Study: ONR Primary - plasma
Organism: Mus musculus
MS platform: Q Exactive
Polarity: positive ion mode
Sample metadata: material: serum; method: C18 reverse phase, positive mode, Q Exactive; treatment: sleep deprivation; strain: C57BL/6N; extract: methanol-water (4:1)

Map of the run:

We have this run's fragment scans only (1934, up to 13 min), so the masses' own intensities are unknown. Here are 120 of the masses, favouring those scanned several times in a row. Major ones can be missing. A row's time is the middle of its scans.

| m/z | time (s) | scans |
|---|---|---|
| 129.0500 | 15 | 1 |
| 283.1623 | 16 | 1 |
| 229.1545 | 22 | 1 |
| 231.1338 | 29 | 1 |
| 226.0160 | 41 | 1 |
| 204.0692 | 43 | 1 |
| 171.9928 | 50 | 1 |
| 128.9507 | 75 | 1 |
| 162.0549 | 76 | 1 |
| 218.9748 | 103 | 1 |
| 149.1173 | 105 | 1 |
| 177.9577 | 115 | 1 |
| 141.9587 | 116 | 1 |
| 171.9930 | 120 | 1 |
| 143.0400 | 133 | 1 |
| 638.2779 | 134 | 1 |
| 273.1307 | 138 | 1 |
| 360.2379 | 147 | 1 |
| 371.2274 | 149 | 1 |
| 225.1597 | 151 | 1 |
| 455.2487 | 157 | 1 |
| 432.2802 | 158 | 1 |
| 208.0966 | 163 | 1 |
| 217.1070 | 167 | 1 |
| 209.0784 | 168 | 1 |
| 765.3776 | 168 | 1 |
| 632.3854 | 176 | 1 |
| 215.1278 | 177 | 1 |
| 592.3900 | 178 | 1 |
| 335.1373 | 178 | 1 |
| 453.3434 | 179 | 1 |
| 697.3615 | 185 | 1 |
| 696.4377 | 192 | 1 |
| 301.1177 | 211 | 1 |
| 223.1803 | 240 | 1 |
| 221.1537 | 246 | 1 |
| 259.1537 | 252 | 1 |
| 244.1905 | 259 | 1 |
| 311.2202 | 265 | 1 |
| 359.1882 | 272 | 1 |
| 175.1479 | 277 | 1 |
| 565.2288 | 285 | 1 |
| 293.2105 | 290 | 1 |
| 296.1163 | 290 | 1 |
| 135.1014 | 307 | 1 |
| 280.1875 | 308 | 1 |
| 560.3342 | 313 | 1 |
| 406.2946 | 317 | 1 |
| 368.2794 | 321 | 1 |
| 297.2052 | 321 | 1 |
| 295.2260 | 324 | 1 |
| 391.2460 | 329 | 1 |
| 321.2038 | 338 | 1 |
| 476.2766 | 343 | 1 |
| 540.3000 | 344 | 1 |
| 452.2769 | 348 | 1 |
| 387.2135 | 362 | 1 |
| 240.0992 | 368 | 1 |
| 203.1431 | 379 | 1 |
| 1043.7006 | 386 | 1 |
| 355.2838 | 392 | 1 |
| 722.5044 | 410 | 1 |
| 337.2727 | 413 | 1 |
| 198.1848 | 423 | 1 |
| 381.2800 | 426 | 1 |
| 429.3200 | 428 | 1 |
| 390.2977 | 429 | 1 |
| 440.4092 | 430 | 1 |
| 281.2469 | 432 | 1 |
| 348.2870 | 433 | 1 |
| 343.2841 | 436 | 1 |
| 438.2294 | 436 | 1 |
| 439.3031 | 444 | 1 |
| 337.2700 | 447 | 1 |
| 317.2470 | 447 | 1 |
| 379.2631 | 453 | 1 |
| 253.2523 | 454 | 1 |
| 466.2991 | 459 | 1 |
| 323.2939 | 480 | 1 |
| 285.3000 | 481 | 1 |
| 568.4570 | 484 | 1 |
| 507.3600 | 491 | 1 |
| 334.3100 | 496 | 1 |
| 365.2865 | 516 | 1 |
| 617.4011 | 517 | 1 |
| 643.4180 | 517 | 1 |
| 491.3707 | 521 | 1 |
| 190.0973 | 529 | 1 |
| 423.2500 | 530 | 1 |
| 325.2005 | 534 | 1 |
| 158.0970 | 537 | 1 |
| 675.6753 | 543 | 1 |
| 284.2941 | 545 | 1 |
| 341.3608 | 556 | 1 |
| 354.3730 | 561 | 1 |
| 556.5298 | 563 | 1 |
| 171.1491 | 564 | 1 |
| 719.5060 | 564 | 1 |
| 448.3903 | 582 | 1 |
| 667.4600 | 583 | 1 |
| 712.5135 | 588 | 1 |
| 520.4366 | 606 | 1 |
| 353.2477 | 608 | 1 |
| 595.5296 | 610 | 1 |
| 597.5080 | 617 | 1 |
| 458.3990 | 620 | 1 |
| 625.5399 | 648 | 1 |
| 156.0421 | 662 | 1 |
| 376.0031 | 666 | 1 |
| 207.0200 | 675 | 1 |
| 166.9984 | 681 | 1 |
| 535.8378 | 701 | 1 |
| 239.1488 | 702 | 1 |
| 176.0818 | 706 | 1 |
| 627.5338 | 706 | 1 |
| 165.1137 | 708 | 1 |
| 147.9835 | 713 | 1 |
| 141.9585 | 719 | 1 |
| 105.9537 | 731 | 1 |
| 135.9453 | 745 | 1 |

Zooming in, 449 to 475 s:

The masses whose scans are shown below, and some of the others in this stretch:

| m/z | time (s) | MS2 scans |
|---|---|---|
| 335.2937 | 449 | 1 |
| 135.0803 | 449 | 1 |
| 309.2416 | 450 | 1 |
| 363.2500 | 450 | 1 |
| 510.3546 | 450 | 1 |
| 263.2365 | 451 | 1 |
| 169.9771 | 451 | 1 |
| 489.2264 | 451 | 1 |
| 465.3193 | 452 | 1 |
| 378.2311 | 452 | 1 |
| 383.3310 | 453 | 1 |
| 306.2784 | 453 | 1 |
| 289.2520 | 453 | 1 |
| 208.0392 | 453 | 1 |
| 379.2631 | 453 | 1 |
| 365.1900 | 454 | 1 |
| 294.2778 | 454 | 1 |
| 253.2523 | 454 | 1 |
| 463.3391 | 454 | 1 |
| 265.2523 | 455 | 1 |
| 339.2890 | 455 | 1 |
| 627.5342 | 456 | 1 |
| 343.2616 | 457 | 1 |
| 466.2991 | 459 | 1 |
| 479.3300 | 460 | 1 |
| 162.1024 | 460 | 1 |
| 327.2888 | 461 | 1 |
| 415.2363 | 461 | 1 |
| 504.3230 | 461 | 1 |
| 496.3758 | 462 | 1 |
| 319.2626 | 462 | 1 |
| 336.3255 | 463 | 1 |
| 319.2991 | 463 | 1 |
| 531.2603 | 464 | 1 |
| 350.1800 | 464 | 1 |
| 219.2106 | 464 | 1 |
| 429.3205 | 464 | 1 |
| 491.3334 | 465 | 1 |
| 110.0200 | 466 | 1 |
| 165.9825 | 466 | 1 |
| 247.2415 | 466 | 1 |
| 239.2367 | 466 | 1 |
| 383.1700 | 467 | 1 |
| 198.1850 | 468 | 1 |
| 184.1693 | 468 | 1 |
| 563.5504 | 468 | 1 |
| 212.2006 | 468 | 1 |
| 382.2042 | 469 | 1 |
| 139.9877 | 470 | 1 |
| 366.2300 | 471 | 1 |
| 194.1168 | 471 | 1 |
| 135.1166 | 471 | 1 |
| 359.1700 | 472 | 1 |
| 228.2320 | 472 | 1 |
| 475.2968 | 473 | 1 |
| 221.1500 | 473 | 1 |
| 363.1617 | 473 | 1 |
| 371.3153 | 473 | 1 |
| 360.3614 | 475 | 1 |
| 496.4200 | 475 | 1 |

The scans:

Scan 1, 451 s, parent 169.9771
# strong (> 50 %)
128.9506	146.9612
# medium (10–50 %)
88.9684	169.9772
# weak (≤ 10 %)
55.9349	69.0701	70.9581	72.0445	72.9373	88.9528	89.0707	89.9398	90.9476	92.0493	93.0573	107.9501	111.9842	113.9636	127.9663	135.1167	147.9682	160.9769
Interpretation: Likely inorganic or metal-containing ion.

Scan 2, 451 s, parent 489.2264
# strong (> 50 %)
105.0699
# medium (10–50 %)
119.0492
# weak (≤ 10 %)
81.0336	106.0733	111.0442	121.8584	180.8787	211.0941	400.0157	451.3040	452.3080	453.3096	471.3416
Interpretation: Tentative formulas, best first: C30H33O6+ 0.73. If C30H33O6+: peaks explained: 119.0492 C8H7O+, 105.0699 C8H9+.

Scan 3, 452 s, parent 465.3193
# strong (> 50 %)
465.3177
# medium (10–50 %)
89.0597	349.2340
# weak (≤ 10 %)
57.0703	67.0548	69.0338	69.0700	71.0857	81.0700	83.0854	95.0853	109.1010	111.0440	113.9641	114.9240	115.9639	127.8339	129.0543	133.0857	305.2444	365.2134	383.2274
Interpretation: Tentative composition C25H46NaO6+. This scan alone may not settle the call.
Peaks:
- m/z 57.0703 C4H9+
- m/z 67.0548 C5H7+
- m/z 69.0338 C4H5O+
- m/z 69.0700 C5H9+
- m/z 71.0857 C5H11+
- m/z 81.0700 C6H9+
- m/z 83.0854 C6H11+
- m/z 95.0853 C7H11+
- m/z 109.1010 C8H13+
- m/z 111.0440 C6H7O2+
- m/z 129.0543 C6H9O3+
- m/z 305.2444 C18H34NaO2+
- m/z 349.2340 C19H34NaO4+
- m/z 465.3177 precursor

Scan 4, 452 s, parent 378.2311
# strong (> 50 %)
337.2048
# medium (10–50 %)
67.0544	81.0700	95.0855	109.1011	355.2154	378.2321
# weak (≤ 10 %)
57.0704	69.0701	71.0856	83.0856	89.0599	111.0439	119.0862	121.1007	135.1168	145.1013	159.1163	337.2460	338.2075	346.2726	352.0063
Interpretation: Fragments with one fitting formula: 109.1011 C8H13+, 95.0855 C7H11+, 89.0599 C4H9O2+, 83.0856 C6H11+, 81.0700 C6H9+, 69.0701 C5H9+, 67.0544 C5H7+, 57.0704 C4H9+.

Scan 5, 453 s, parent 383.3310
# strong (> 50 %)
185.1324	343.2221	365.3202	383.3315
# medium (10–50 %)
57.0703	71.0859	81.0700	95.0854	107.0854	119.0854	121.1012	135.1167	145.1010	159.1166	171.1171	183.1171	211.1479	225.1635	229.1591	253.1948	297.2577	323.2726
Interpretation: Tentative composition C27H43O+.
Peaks:
- m/z 57.0703 C4H9+
- m/z 71.0859 C5H11+
- m/z 81.0700 C6H9+
- m/z 95.0854 C7H11+
- m/z 107.0854 C8H11+
- m/z 119.0854 C9H11+
- m/z 121.1012 C9H13+
- m/z 135.1167 C10H15+
- m/z 145.1010 C11H13+
- m/z 159.1166 C12H15+
- m/z 171.1171 C13H15+
- m/z 183.1171 C14H15+
- m/z 185.1324 C14H17+
- m/z 211.1479 C16H19+
- m/z 225.1635 C17H21+
- m/z 229.1591 C16H21O+
- m/z 253.1948 C19H25+
- m/z 297.2577 C22H33+ (loss of C5H10O)
- m/z 323.2726 C24H35+ (loss of C3H8O)
- m/z 365.3202 C27H41+ (loss of H2O)
- m/z 383.3315 precursor
Ranked candidates:
- CC(C)CCCC(C)C1CC=C2C3=C(CCC21C)C1(C)CCC(O)CC1=CC3 as [M+H]+: 0.20
- 25-Dehydrovitamin D3, C=C(C)CCCC(C)C1CCC2C(=CC=C3CC(O)CCC3=C)CCCC21C as [M+H]+: 0.06
- alfacalcidol, C=C1C(=CC=C2CCCC3(C)C2CCC3C(C)CCCC(C)C)CC(O)CC1O as [M+H-H2O]+: 0.05
- something else: 0.69

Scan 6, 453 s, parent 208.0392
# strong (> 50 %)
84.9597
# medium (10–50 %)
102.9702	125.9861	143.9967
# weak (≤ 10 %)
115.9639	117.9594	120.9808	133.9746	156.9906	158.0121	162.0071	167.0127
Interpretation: Reads as calcium adduct ion (CaC7H10N3O2+).

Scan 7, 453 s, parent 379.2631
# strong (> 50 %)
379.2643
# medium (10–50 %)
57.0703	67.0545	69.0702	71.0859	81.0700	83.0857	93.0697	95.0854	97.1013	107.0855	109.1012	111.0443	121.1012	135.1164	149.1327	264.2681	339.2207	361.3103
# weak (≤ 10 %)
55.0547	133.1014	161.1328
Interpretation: Tentative composition C26H35O2+.
Peaks:
- m/z 55.0547 C4H7+
- m/z 57.0703 C4H9+
- m/z 67.0545 C5H7+
- m/z 69.0702 C5H9+
- m/z 71.0859 C5H11+
- m/z 81.0700 C6H9+
- m/z 83.0857 C6H11+
- m/z 93.0697 C7H9+
- m/z 95.0854 C7H11+
- m/z 97.1013 C7H13+
- m/z 107.0855 C8H11+
- m/z 109.1012 C8H13+
- m/z 111.0443 C6H7O2+
- m/z 121.1012 C9H13+
- m/z 133.1014 C10H13+
- m/z 135.1164 C10H15+
- m/z 149.1327 C11H17+
- m/z 161.1328 C12H17+
- m/z 379.2643 precursor
Ranked candidates for C26H34O2 [M+H]+:
- CC(C)=CCCC(C)CCCC(C)=CCC1=C(C)C(=O)c2ccccc2C1=O: 0.14
- CC12C=CCC1C1CCC3CC(OC(=O)c4ccccc4)CCC3(C)C1CC2: 0.03
- something else: 0.83

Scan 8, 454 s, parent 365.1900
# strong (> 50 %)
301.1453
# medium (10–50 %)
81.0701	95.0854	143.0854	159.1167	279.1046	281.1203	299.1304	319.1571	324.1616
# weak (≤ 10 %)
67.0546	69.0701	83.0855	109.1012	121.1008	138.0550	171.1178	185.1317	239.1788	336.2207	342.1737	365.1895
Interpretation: Fragments with one fitting formula: 159.1167 C12H15+, 143.0854 C11H11+, 138.0550 C7H8NO2+, 121.1008 C9H13+, 109.1012 C8H13+, 95.0854 C7H11+, 83.0855 C6H11+, 81.0701 C6H9+, 69.0701 C5H9+, 67.0546 C5H7+.

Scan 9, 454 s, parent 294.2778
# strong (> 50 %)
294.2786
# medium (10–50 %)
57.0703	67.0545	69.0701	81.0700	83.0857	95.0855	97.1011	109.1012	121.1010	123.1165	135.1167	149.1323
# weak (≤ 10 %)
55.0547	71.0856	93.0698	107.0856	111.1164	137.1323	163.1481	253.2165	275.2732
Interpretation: Tentative composition C19H36NO+. Another ion of the same compound would help confirm this.
Peaks:
- m/z 55.0547 C4H7+
- m/z 57.0703 C4H9+
- m/z 67.0545 C5H7+
- m/z 69.0701 C5H9+
- m/z 71.0856 C5H11+
- m/z 81.0700 C6H9+
- m/z 83.0857 C6H11+
- m/z 93.0698 C7H9+
- m/z 95.0855 C7H11+
- m/z 97.1011 C7H13+
- m/z 107.0856 C8H11+
- m/z 109.1012 C8H13+
- m/z 111.1164 C8H15+
- m/z 121.1010 C9H13+
- m/z 123.1165 C9H15+
- m/z 135.1167 C10H15+
- m/z 137.1323 C10H17+
- m/z 149.1323 C11H17+
- m/z 163.1481 C12H19+
- m/z 294.2786 precursor

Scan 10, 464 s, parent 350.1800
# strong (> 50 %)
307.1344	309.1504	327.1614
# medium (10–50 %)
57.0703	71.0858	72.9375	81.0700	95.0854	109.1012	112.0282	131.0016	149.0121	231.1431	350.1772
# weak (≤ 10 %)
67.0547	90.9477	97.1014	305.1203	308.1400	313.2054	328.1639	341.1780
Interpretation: Fragments with one fitting formula: 109.1012 C8H13+, 97.1014 C7H13+, 95.0854 C7H11+, 81.0700 C6H9+, 71.0858 C5H11+, 67.0547 C5H7+, 57.0703 C4H9+.

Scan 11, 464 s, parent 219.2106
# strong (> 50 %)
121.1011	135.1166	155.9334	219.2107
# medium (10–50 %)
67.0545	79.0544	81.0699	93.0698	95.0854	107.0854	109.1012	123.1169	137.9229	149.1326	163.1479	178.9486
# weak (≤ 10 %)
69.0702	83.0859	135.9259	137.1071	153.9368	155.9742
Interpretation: The ion is C16H27+.
Peaks:
- m/z 67.0545 C5H7+
- m/z 69.0702 C5H9+
- m/z 79.0544 C6H7+
- m/z 81.0699 C6H9+
- m/z 83.0859 C6H11+
- m/z 93.0698 C7H9+
- m/z 95.0854 C7H11+
- m/z 107.0854 C8H11+
- m/z 109.1012 C8H13+
- m/z 121.1011 C9H13+ (loss of C7H14)
- m/z 123.1169 C9H15+ (loss of C7H12)
- m/z 135.1166 C10H15+ (loss of C6H12)
- m/z 149.1326 C11H17+ (loss of C5H10)
- m/z 163.1479 C12H19+ (loss of C4H8)
- m/z 219.2107 precursor

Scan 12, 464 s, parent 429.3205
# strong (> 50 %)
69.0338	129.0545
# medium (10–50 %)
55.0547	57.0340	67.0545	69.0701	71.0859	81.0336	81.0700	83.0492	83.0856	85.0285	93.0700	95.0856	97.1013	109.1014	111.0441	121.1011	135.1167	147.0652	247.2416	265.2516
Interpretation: Tentatively Sorbitan monooleate, CCCCCCCCC=CCCCCCCCC(=O)OCC(O)C1OCC(O)C1O or a related isomer (C24H44O6, [M+H]+).
Peaks:
- m/z 55.0547 C4H7+
- m/z 57.0340 C3H5O+
- m/z 67.0545 C5H7+
- m/z 69.0338 C4H5O+
- m/z 69.0701 C5H9+
- m/z 71.0859 C5H11+
- m/z 81.0336 C5H5O+
- m/z 81.0700 C6H9+
- m/z 83.0492 C5H7O+
- m/z 83.0856 C6H11+
- m/z 85.0285 C4H5O2+
- m/z 93.0700 C7H9+
- m/z 95.0856 C7H11+
- m/z 97.1013 C7H13+
- m/z 109.1014 C8H13+
- m/z 111.0441 C6H7O2+
- m/z 121.1011 C9H13+
- m/z 129.0545 C6H9O3+
- m/z 135.1167 C10H15+
- m/z 147.0652 C6H11O4+
- m/z 247.2416 C18H31+
- m/z 265.2516 C18H33O+
Ranked candidates for C24H44O6 [M+H]+:
- Sorbitan monooleate, CCCCCCCCC=CCCCCCCCC(=O)OCC(O)C1OCC(O)C1O: 0.50
- CCCCCCCCC=CCCCCCCCC(=O)OC(CO)C1OCC(O)C1O: 0.05
- something else: 0.45

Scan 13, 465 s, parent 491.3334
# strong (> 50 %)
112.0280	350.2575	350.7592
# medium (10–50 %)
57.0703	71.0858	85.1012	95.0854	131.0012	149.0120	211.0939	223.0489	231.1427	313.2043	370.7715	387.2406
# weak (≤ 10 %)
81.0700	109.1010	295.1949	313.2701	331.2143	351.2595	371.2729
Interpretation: Fragments with one fitting formula: 109.1010 C8H13+, 95.0854 C7H11+, 85.1012 C6H13+, 81.0700 C6H9+, 71.0858 C5H11+, 57.0703 C4H9+.

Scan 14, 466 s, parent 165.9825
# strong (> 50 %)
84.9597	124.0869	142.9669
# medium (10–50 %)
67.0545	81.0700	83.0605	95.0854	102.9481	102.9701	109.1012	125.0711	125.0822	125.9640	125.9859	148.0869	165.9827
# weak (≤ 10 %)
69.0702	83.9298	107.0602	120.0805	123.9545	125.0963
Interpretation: Likely inorganic or metal-containing ion. This scan alone may not settle the call.

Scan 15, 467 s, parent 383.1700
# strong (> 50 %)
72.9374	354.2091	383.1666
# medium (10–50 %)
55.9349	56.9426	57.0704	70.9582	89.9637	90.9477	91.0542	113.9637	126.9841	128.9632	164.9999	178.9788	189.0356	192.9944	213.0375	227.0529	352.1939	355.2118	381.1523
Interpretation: Reads as iron adduct ion (FeC13H33N3O6+). This scan alone may not settle the call.

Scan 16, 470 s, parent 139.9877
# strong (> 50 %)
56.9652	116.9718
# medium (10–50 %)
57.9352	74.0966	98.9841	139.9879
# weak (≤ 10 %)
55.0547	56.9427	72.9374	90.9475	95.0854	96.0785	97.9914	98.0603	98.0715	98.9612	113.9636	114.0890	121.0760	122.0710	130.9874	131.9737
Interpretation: Likely inorganic or metal-containing ion.

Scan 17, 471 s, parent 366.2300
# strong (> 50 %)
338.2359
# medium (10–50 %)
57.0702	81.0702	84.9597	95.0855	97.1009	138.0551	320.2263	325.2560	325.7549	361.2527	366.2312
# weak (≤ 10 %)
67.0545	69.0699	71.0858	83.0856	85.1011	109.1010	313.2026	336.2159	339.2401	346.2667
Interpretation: Precursor loses CO to 338.2359. Fragments with one fitting formula: 138.0551 C7H8NO2+, 109.1010 C8H13+, 97.1009 C7H13+, 95.0855 C7H11+, 85.1011 C6H13+, 83.0856 C6H11+, 81.0702 C6H9+, 71.0858 C5H11+, 69.0699 C5H9+, 67.0545 C5H7+, 57.0702 C4H9+.

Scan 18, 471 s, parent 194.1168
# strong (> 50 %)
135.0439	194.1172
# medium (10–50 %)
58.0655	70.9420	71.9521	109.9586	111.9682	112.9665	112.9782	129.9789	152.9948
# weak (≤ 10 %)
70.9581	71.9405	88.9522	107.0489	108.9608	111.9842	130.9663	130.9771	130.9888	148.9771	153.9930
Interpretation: [M]+ of C11H16NO2; best candidate, uncertain: (4-carboxyphenyl)methyl-trimethylazanium, C[N+](C)(C)Cc1ccc(C(=O)O)cc1.

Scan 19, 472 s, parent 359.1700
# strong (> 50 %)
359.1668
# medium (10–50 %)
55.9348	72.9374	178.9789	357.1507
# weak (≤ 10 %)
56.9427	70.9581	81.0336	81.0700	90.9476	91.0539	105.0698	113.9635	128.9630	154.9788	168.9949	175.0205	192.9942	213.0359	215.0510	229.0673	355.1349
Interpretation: Reads as iron adduct ion (FeC17H35O2S+).

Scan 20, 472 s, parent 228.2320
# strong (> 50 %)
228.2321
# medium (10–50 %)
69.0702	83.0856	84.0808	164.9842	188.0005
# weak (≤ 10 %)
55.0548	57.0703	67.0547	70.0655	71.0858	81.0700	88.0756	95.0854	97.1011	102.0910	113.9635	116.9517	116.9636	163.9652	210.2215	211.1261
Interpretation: Likely formula C14H29NO ([M+H]+, ion C14H30NO+).
Peaks:
- m/z 55.0548 C4H7+
- m/z 57.0703 C4H9+
- m/z 67.0547 C5H7+
- m/z 69.0702 C5H9+
- m/z 70.0655 C4H8N+
- m/z 71.0858 C5H11+
- m/z 81.0700 C6H9+
- m/z 83.0856 C6H11+
- m/z 84.0808 C5H10N+
- m/z 88.0756 C4H10NO+
- m/z 95.0854 C7H11+
- m/z 97.1011 C7H13+
- m/z 102.0910 C5H12NO+
- m/z 210.2215 C14H28N+ (loss of H2O)
- m/z 228.2321 precursor
Ranked candidates for C14H29NO [M+H]+:
- N-tetradecylidenehydroxylamine, CCCCCCCCCCCCCC=NO: 0.12
- something else: 0.88

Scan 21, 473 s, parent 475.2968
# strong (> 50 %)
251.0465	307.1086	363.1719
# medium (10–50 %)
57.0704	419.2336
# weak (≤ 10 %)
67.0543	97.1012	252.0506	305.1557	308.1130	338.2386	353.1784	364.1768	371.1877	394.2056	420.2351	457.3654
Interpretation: Likely formula C28H43O4P ([M+H]+, ion C28H44O4P+). Likely class: Organic phosphoric acids and derivatives.
Peaks:
- m/z 57.0704 C4H9+
- m/z 251.0465 C12H12O4P+
- m/z 307.1086 C16H20O4P+
- m/z 363.1719 C20H28O4P+
- m/z 419.2336 C24H36O4P+ (loss of C4H8)

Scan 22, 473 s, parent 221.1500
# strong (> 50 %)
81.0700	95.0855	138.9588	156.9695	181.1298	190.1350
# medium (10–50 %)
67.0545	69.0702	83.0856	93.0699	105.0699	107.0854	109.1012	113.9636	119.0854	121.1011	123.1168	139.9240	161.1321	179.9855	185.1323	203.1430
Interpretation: Fragments with one fitting formula: 123.1168 C9H15+, 109.1012 C8H13+, 95.0855 C7H11+, 83.0856 C6H11+, 81.0700 C6H9+, 69.0702 C5H9+, 67.0545 C5H7+.

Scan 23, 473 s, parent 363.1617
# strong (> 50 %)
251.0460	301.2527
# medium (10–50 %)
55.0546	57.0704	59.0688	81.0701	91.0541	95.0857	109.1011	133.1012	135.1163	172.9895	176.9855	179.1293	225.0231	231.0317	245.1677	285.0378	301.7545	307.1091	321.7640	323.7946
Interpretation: Fragments with one fitting formula: 135.1163 C10H15+, 133.1012 C10H13+, 109.1011 C8H13+, 95.0857 C7H11+, 91.0541 C7H7+, 81.0701 C6H9+, 57.0704 C4H9+, 55.0546 C4H7+.

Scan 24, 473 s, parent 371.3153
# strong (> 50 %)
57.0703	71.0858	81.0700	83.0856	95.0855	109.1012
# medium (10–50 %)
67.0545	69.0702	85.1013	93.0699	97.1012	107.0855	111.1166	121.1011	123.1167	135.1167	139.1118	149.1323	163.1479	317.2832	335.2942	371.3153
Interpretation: Likely Docosanedioate, O=C(O)CCCCCCCCCCCCCCCCCCCCC(=O)O or a close isomer (C22H42O4, [M+H]+). Likely class: Fatty Acyls.
Peaks:
- m/z 57.0703 C4H9+
- m/z 67.0545 C5H7+
- m/z 69.0702 C5H9+
- m/z 71.0858 C5H11+
- m/z 81.0700 C6H9+
- m/z 83.0856 C6H11+
- m/z 85.1013 C6H13+
- m/z 93.0699 C7H9+
- m/z 95.0855 C7H11+
- m/z 97.1012 C7H13+
- m/z 107.0855 C8H11+
- m/z 109.1012 C8H13+
- m/z 111.1166 C8H15+
- m/z 121.1011 C9H13+
- m/z 123.1167 C9H15+
- m/z 135.1167 C10H15+
- m/z 139.1118 C9H15O+
- m/z 149.1323 C11H17+
- m/z 163.1479 C12H19+
- m/z 317.2832 C22H37O+ (loss of 3 H2O)
- m/z 335.2942 C22H39O2+ (loss of 2 H2O)
- m/z 371.3153 precursor

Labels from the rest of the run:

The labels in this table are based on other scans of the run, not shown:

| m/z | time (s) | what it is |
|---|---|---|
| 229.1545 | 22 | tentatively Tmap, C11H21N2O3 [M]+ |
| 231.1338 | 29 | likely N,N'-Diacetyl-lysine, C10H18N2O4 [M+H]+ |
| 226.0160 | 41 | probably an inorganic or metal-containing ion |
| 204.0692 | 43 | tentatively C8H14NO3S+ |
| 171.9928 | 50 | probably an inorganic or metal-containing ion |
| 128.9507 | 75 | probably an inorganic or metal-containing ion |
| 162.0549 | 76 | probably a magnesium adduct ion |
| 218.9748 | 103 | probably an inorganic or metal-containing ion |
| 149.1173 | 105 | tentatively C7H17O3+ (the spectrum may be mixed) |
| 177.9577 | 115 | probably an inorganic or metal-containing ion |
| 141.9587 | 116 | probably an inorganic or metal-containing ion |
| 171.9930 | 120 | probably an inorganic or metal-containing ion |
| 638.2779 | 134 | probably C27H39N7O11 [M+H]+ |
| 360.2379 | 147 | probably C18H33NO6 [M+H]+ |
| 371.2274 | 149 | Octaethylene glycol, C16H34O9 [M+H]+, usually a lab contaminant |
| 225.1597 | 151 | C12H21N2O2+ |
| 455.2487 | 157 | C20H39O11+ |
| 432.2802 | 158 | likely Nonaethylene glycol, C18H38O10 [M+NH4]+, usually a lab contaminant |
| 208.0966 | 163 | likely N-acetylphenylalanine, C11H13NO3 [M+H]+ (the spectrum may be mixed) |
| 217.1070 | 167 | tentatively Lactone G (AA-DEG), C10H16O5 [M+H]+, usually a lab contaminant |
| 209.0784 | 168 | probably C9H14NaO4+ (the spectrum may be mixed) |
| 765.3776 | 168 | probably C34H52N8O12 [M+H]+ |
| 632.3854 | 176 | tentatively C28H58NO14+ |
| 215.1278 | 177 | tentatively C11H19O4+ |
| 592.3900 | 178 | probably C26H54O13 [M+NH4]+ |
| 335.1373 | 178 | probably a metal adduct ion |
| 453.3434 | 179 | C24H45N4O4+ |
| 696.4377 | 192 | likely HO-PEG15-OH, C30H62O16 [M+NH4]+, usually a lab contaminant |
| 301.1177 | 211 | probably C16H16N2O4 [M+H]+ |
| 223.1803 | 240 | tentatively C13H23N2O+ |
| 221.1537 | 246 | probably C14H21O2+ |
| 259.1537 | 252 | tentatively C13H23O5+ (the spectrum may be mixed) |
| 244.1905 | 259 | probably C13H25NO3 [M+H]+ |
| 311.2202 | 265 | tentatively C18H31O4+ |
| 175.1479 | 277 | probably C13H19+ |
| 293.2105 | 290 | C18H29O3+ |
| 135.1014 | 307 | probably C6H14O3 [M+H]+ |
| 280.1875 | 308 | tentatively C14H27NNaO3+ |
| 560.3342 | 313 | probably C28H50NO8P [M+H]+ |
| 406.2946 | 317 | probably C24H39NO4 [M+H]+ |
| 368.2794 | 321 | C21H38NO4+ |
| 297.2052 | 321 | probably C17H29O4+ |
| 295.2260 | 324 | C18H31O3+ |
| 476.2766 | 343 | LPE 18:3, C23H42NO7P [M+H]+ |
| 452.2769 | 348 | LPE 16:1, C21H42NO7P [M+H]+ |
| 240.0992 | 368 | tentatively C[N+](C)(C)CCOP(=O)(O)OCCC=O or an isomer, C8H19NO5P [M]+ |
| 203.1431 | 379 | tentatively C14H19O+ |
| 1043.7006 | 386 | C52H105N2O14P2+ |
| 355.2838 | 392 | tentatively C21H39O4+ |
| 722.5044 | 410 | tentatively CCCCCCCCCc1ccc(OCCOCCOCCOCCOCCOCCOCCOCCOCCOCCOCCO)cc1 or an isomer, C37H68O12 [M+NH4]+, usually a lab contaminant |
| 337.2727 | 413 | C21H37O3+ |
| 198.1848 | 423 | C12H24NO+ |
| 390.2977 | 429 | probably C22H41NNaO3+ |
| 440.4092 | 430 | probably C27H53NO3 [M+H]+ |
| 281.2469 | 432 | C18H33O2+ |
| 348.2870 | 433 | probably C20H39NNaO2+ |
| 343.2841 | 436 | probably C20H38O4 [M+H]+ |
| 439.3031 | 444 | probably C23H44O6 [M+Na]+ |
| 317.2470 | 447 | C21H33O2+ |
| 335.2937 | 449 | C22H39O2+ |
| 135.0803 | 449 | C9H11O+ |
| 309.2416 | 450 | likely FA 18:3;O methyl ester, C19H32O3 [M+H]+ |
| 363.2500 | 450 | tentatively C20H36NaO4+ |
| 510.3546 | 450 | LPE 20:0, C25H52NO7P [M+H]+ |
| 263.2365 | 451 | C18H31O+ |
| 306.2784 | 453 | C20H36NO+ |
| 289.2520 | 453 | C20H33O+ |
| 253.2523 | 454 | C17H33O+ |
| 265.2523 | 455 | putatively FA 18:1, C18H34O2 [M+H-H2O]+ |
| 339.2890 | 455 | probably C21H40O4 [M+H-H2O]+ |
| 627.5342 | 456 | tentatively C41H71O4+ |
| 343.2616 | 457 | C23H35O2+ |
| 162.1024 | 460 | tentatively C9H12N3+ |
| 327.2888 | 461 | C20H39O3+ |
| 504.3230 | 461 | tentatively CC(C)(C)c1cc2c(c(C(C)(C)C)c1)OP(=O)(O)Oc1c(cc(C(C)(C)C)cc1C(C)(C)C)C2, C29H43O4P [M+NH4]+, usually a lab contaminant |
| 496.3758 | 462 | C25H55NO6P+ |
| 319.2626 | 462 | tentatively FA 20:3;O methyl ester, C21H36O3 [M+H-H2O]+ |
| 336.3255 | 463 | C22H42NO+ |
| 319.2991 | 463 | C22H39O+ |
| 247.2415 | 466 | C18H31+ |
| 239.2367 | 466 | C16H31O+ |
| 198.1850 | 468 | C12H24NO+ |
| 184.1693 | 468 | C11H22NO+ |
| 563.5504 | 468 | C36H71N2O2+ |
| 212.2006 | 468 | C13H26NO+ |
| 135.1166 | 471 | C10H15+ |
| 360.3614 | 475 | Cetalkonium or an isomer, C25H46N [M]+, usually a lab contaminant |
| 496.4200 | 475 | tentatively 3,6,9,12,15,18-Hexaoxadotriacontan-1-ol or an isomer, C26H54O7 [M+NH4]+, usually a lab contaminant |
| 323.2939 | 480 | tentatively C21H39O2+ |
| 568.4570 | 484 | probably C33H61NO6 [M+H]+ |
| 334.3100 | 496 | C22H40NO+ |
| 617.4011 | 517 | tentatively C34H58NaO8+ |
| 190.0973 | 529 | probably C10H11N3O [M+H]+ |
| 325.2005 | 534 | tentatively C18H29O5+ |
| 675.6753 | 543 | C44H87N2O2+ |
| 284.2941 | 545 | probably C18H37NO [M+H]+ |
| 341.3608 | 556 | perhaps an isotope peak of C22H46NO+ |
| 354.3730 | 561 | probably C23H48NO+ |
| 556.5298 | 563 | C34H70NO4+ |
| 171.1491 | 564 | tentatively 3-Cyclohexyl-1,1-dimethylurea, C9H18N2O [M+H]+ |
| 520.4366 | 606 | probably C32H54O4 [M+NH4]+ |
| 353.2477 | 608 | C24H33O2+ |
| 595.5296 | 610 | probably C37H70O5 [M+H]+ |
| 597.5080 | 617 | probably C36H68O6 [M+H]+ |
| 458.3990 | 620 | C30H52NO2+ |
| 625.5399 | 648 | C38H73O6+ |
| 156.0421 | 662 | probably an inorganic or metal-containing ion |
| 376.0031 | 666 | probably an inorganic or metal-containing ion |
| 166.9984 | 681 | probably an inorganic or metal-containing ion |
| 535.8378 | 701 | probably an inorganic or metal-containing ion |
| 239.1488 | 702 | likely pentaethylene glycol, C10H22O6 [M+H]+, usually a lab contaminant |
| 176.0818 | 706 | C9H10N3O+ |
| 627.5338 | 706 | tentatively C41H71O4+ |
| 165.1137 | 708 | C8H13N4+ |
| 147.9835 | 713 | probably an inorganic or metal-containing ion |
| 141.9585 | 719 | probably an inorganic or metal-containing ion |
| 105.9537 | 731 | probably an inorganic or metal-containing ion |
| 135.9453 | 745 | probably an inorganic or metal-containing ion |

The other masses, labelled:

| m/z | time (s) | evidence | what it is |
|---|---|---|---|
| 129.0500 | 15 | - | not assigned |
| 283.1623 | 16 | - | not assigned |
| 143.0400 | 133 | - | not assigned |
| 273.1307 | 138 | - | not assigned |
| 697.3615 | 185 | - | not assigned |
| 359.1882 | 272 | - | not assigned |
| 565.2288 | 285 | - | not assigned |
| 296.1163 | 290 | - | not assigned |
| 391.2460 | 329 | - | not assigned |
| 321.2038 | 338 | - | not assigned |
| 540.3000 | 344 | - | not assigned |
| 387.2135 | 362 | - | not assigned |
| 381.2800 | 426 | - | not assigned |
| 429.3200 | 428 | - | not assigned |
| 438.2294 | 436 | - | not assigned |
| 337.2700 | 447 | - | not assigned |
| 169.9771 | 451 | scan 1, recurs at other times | probably an inorganic or metal-containing ion (perhaps background, or a peak's tail) |
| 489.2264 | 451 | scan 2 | not assigned |
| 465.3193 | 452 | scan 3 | tentatively C25H46NaO6+ |
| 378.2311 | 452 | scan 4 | not assigned |
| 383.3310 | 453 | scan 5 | tentatively C27H43O+ |
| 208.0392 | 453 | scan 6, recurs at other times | probably a calcium adduct ion (perhaps background, or a peak's tail) |
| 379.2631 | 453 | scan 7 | tentatively C26H35O2+ |
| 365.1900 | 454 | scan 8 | not assigned |
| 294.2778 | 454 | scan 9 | tentatively C19H36NO+ |
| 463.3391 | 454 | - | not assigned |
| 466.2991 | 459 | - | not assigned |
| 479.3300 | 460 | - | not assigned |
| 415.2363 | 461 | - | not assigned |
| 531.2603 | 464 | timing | probably [M+2Na-H]+ of the molecule that gives 504.3230 (C29H43O4P), usually a lab contaminant |
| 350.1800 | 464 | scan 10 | not assigned |
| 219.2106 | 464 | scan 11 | C16H27+ |
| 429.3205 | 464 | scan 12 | tentatively Sorbitan monooleate or an isomer, C24H44O6 [M+H]+, usually a lab contaminant |
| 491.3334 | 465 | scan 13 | not assigned |
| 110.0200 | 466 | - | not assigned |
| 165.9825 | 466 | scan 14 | probably an inorganic or metal-containing ion |
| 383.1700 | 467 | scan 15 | probably an iron adduct ion |
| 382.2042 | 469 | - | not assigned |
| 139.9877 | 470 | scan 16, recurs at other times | probably an inorganic or metal-containing ion (perhaps background, or a peak's tail) |
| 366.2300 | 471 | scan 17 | not assigned |
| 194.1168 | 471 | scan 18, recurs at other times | tentatively (4-carboxyphenyl)methyl-trimethylazanium, C11H16NO2 [M]+, usually a lab contaminant (perhaps background, or a peak's tail) |
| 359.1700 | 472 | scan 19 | probably an iron adduct ion |
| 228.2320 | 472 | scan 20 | probably C14H29NO [M+H]+ |
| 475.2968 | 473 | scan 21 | probably C28H43O4P [M+H]+ |
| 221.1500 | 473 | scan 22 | not assigned |
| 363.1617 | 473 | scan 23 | not assigned |
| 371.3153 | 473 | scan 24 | likely Docosanedioate or an isomer, C22H42O4 [M+H]+ |
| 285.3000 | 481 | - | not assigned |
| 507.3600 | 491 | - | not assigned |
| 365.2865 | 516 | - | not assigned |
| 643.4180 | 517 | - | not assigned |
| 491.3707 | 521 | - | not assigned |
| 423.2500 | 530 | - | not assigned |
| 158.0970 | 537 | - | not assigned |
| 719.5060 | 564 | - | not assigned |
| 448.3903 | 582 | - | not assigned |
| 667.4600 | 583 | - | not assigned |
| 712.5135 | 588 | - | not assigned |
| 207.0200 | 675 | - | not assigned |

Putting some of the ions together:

- At 461 s, 2 masses probably come from one molecule, tentatively CC(C)(C)c1cc2c(c(C(C)(C)C)c1)OP(=O)(O)Oc1c(cc(C(C)(C)C)cc1C(C)(C)C)C2 (C29H43O4P), usually a lab contaminant: 504.3230 [M+NH4]+ and 531.2603 [M+2Na-H]+.